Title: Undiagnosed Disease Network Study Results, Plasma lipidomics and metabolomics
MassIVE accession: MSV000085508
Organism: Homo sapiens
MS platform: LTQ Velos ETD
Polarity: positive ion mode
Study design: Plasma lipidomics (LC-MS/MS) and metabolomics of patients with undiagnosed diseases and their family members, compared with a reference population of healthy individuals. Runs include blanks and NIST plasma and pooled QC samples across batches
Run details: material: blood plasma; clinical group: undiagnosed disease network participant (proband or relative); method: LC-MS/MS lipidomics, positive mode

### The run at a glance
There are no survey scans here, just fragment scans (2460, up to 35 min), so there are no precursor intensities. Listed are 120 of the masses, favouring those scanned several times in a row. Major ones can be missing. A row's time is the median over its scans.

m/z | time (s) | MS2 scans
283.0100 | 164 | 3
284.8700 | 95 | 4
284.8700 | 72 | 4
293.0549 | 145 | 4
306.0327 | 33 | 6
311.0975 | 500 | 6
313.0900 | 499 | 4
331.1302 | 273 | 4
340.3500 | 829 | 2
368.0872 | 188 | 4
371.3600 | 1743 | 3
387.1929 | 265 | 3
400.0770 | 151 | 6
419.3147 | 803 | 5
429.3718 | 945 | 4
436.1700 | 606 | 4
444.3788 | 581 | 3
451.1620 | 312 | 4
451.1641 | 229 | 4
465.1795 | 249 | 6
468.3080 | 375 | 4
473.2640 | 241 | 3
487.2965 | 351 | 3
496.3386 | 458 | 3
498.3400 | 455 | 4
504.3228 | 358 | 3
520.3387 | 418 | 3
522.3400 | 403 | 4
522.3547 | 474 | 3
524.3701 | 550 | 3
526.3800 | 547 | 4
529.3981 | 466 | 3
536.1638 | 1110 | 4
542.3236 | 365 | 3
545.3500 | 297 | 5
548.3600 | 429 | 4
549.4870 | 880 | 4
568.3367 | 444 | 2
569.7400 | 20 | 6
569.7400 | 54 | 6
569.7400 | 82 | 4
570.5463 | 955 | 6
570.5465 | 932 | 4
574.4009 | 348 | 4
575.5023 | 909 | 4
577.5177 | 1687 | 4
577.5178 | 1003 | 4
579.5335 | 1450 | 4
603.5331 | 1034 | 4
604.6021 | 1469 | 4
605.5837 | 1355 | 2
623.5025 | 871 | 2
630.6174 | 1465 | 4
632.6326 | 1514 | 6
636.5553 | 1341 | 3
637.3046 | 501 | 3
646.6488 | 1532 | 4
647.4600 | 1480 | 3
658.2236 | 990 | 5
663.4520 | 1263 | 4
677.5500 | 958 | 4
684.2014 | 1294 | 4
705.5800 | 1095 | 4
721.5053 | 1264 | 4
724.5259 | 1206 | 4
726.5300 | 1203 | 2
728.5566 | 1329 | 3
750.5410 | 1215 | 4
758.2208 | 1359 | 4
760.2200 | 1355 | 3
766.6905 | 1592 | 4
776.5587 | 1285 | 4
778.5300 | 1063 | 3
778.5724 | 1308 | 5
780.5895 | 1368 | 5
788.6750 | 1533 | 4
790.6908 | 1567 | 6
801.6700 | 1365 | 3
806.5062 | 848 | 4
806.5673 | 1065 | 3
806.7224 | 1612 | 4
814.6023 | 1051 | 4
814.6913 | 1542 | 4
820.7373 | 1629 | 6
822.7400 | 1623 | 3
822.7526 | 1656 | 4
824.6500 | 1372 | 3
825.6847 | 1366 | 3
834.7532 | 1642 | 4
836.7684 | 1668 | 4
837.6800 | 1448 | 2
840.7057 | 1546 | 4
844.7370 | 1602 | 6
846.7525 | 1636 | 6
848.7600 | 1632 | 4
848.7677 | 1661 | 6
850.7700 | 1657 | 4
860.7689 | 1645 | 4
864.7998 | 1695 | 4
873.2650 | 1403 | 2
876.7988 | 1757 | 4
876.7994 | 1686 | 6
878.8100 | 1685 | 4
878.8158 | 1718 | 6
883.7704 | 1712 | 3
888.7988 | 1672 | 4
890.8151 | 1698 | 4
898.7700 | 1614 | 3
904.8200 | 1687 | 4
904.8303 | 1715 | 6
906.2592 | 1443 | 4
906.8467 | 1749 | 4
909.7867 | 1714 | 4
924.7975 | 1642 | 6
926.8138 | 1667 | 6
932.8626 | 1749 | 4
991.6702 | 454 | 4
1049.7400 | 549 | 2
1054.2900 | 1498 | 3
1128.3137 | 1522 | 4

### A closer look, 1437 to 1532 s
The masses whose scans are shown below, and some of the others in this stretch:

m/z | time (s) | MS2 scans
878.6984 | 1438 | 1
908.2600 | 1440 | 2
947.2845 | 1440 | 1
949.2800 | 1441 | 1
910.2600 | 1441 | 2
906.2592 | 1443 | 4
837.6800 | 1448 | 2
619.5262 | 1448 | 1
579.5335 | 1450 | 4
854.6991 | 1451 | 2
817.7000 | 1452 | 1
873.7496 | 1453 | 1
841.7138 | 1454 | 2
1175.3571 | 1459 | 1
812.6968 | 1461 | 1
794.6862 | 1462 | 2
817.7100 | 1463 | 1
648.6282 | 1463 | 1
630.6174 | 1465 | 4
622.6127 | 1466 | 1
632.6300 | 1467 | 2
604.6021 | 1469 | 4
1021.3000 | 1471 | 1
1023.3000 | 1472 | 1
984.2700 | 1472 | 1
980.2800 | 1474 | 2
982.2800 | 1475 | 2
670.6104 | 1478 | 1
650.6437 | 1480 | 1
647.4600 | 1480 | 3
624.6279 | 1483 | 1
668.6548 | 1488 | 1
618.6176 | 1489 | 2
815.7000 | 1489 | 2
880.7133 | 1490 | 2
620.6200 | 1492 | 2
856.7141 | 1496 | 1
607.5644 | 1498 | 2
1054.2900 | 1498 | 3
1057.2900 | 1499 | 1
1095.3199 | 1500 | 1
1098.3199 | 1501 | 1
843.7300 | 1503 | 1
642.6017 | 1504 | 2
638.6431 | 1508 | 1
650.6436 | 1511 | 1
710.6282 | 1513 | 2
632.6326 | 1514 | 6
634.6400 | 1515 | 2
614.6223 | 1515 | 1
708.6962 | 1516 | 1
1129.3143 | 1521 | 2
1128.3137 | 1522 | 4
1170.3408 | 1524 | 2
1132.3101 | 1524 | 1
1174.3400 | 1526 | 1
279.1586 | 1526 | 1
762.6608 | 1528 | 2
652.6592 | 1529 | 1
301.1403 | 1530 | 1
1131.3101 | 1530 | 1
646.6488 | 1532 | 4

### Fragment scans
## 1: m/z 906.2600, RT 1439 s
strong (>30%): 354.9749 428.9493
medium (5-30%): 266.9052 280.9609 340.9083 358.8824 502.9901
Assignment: Reads as siloxane background ion. This scan alone may not settle the call. Confidence 0.93.

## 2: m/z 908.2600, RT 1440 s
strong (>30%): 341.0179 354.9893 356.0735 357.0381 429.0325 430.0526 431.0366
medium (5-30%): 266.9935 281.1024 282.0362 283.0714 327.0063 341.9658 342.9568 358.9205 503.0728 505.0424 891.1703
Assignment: Reads as siloxane background ion. This scan alone may not settle the call. Confidence 0.93.

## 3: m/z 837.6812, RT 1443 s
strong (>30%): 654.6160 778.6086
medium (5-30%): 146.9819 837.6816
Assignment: Likely the lipid SM 42:1;O2 (C47H95N2O6P, [M+Na]+). Confidence 0.83.
Annotated peaks: 146.9819 C2H5NaO4P+ | 778.6086 C44H86NNaO6P+ (loss of C3H9N) | 837.6816 C47H95N2NaO6P+ precursor

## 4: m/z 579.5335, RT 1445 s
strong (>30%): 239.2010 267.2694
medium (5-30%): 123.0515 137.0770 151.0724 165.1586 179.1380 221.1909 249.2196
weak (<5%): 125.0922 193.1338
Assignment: Tentative composition C37H71O4+.

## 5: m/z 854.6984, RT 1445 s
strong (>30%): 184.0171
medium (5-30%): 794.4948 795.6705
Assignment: Tentative composition C50H97NO7P+. This scan alone may not settle the call.

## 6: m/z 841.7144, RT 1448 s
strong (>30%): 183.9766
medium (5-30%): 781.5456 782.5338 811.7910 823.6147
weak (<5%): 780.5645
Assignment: Tentative composition C49H98N2O6P+. This scan alone may not settle the call.

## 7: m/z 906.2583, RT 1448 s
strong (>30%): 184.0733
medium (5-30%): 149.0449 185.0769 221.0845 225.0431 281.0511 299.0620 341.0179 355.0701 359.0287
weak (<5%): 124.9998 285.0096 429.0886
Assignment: Reads as siloxane background ion. Confidence 0.95.

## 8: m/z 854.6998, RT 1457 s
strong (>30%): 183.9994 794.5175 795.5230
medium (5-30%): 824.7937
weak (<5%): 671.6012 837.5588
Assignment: Tentative composition C50H97NO7P+. This scan alone may not settle the call.

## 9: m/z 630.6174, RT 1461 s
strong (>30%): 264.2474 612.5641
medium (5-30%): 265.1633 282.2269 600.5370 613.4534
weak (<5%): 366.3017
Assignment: Tentative composition C42H80NO2+. This scan alone may not settle the call. Some main peaks are unassigned, so the spectrum may be mixed.

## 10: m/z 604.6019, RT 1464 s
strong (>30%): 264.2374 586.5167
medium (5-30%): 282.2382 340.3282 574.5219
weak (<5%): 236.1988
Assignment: The ion is C40H78NO2+. This scan alone may not settle the call. Some main peaks are unassigned, so the spectrum may be mixed.

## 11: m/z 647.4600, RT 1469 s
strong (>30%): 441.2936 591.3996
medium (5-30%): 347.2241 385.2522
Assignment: Tentative composition C42H64O3P+. This scan alone may not settle the call.

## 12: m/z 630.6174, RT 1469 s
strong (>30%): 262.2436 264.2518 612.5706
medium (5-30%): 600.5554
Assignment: Tentative composition C42H80NO2+. This scan alone may not settle the call. Some main peaks are unassigned, so the spectrum may be mixed.

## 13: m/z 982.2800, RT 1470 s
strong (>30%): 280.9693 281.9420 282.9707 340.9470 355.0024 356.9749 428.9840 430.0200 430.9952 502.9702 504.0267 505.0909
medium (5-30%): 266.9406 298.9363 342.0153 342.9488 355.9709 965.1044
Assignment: Tentative composition C43H52NO25+. This scan alone may not settle the call. Confidence 0.73.
Annotated peaks: 355.0024 C9H9NO14+• | 430.9952 C11H11O18+ | 504.0267 C17H14NO17+ | 505.0909 C30H17O8+

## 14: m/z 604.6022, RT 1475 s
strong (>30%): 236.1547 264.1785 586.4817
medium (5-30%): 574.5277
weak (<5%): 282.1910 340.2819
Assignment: The ion is C40H78NO2+. This scan alone may not settle the call. Some main peaks are unassigned, so the spectrum may be mixed.

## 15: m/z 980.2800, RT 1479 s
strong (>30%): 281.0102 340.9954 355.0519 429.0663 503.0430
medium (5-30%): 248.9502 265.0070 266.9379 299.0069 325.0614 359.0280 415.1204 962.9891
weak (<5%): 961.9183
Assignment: Reads as siloxane background ion. This scan alone may not settle the call. Confidence 0.89.

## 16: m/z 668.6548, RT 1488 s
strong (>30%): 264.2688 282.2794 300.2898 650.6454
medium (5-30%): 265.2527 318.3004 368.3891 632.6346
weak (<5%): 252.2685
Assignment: Likely the lipid Cer 42:0;O3 (C42H85NO4, [M+H]+). Confidence 0.72.
Annotated peaks: 252.2685 C17H34N+ | 264.2688 C18H34N+ | 265.2527 C18H33O+ | 282.2794 C18H36NO+ | 300.2898 C18H38NO2+ | 318.3004 C18H40NO3+ | 368.3891 C24H50NO+ | 632.6346 C42H82NO2+ (loss of 2 H2O) | 650.6454 C42H84NO3+ (loss of H2O)

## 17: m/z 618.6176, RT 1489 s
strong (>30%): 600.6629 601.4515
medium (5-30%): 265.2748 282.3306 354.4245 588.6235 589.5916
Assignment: Reads as inorganic or metal-containing ion. This scan alone may not settle the call. Confidence 0.78.

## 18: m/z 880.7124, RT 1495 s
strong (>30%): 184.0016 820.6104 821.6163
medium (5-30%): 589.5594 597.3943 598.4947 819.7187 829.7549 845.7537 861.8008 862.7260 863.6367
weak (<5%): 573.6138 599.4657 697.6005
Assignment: Tentative composition C52H99NO7P+. This scan alone may not settle the call.

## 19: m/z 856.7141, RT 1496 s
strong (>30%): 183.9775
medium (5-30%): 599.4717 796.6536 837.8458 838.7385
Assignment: Tentative composition C50H99NO7P+. This scan alone may not settle the call. Confidence 0.75.

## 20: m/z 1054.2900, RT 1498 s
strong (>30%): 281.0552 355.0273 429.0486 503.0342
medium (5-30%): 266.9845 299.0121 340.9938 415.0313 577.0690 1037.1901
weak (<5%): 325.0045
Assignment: Reads as siloxane background ion. This scan alone may not settle the call. Confidence 0.93.

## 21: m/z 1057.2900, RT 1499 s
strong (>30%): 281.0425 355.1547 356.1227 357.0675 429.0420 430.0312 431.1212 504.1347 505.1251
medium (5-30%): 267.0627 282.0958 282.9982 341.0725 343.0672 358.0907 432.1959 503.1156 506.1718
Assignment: Reads as siloxane background ion. This scan alone may not settle the call. Confidence 0.93.

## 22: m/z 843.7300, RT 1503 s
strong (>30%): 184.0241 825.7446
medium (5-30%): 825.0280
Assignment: Tentative composition C49H100N2O6P+.

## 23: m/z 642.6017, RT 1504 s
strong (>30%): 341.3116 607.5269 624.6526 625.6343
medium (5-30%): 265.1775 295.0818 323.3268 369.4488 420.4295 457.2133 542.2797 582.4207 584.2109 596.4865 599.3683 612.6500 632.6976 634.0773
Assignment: Tentative composition C39H80NO5+.

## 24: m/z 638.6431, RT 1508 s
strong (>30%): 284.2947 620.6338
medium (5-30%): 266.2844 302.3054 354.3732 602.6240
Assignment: Likely the lipid Cer 41:0;O2 (C41H83NO3, [M+H]+). Confidence 0.82.
Annotated peaks: 266.2844 C18H36N+ | 284.2947 C18H38NO+ | 302.3054 C18H40NO2+ | 354.3732 C23H48NO+ | 602.6240 C41H80NO+ (loss of 2 H2O) | 620.6338 C41H82NO2+ (loss of H2O)

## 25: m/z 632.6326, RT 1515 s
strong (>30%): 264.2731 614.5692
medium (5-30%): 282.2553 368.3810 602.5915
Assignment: Tentative composition C42H82NO2+. Some main peaks are unassigned, so the spectrum may be mixed.

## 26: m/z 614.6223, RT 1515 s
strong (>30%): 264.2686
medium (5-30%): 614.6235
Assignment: Likely the lipid Cer 42:1;O2 (C42H83NO3, [M+H-2H2O]+). Confidence 0.88.
Annotated peaks: 264.2686 C18H34N+ | 614.6235 C42H80NO+ precursor

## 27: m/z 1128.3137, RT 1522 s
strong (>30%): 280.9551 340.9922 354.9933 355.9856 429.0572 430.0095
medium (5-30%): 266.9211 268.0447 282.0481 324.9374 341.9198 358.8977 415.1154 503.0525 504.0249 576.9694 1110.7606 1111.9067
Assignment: Reads as siloxane background ion. This scan alone may not settle the call. Confidence 0.93.

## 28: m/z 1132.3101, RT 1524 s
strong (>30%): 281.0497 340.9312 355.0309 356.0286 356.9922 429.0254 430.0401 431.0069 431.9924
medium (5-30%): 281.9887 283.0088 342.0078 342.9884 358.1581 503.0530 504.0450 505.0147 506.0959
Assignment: Reads as siloxane background ion. This scan alone may not settle the call. Confidence 0.93.

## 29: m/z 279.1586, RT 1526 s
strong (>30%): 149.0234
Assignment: Ion C16H23O4+, likely [M+H]+ of C16H22O4; structure open. Confidence 0.77. Likely class: Benzene and substituted derivatives.
Annotated peaks: 149.0234 C8H5O3+ (loss of C8H18O)
Chance of each structure for C16H22O4 [M+H]+: 0.27 Dibutyl phthalate, CCCCOC(=O)c1ccccc1C(=O)OCCCC | 0.07 Diisobutyl phthalate, CC(C)COC(=O)c1ccccc1C(=O)OCC(C)C | 0.06 Octyl hydrogen phthalate, CCCCCCCCOC(=O)c1ccccc1C(=O)O | 0.60 not listed

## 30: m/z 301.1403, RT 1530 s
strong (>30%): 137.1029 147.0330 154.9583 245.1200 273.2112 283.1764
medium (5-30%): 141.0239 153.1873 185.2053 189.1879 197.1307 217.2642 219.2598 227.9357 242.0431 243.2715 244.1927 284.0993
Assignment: Tentative composition C16H22NaO4+.

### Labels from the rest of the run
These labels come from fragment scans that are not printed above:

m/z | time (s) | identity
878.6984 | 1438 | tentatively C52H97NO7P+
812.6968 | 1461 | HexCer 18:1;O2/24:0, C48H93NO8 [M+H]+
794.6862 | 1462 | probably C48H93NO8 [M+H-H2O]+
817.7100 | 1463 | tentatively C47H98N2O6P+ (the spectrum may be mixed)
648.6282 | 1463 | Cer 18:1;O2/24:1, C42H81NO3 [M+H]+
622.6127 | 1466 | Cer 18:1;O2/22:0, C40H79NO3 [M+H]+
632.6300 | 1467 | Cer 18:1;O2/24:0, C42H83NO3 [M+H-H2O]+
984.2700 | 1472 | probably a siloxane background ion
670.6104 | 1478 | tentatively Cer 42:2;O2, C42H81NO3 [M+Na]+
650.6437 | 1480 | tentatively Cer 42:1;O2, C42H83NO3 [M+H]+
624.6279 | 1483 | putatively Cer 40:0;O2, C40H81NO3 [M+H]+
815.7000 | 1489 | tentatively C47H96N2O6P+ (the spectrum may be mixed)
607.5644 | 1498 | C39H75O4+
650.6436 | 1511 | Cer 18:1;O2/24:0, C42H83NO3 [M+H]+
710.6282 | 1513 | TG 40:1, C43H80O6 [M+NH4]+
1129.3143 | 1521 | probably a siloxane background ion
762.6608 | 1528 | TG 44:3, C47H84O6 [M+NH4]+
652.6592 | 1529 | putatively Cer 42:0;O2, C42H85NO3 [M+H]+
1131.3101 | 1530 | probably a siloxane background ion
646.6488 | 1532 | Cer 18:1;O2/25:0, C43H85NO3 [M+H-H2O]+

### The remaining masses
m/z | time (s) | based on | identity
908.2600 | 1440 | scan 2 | probably a siloxane background ion
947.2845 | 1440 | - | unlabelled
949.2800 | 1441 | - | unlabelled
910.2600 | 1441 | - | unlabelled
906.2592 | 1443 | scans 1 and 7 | probably a siloxane background ion
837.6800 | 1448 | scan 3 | likely SM 42:1;O2, C47H95N2O6P [M+Na]+
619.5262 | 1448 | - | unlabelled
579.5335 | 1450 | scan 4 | tentatively C37H71O4+
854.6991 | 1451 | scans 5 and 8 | tentatively C50H97NO7P+
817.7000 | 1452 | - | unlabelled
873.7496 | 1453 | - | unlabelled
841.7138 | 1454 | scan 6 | tentatively C49H98N2O6P+
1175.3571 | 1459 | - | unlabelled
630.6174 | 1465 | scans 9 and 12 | tentatively C42H80NO2+ (the spectrum may be mixed)
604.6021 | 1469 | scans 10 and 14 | probably C40H78NO2+ (the spectrum may be mixed)
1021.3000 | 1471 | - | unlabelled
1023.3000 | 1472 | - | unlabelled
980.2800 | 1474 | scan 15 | probably a siloxane background ion
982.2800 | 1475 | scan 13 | tentatively C43H52NO25+
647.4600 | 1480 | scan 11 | tentatively C42H64O3P+
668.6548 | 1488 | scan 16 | likely Cer 42:0;O3, C42H85NO4 [M+H]+
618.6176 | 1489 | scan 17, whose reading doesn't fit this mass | unlabelled
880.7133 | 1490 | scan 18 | tentatively C52H99NO7P+
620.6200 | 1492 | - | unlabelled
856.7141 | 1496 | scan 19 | tentatively C50H99NO7P+
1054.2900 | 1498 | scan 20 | probably a siloxane background ion
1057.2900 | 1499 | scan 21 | probably a siloxane background ion
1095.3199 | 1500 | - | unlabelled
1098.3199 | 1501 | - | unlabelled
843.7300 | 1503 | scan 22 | tentatively C49H100N2O6P+
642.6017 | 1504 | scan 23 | tentatively C39H80NO5+
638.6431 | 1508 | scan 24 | likely Cer 41:0;O2, C41H83NO3 [M+H]+
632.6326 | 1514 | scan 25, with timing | probably [M+H-H2O]+ of the molecule that gives 650.6436 (Cer 18:1;O2/24:0)
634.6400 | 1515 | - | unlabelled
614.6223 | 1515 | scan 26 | likely Cer 42:1;O2, C42H83NO3 [M+H-2H2O]+
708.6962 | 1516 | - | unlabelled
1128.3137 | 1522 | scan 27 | probably a siloxane background ion
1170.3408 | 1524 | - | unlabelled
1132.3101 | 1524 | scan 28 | probably a siloxane background ion
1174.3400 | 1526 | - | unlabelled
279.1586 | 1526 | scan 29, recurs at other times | probably C16H22O4 [M+H]+ (perhaps background, or a peak's tail)
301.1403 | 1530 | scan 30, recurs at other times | tentatively C16H22NaO4+ (perhaps background, or a peak's tail)

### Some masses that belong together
- At 1511 s, 2 masses probably come from one molecule, Cer 18:1;O2/24:0 (C42H83NO3): 650.6436 [M+H]+ and 632.6326 [M+H-H2O]+.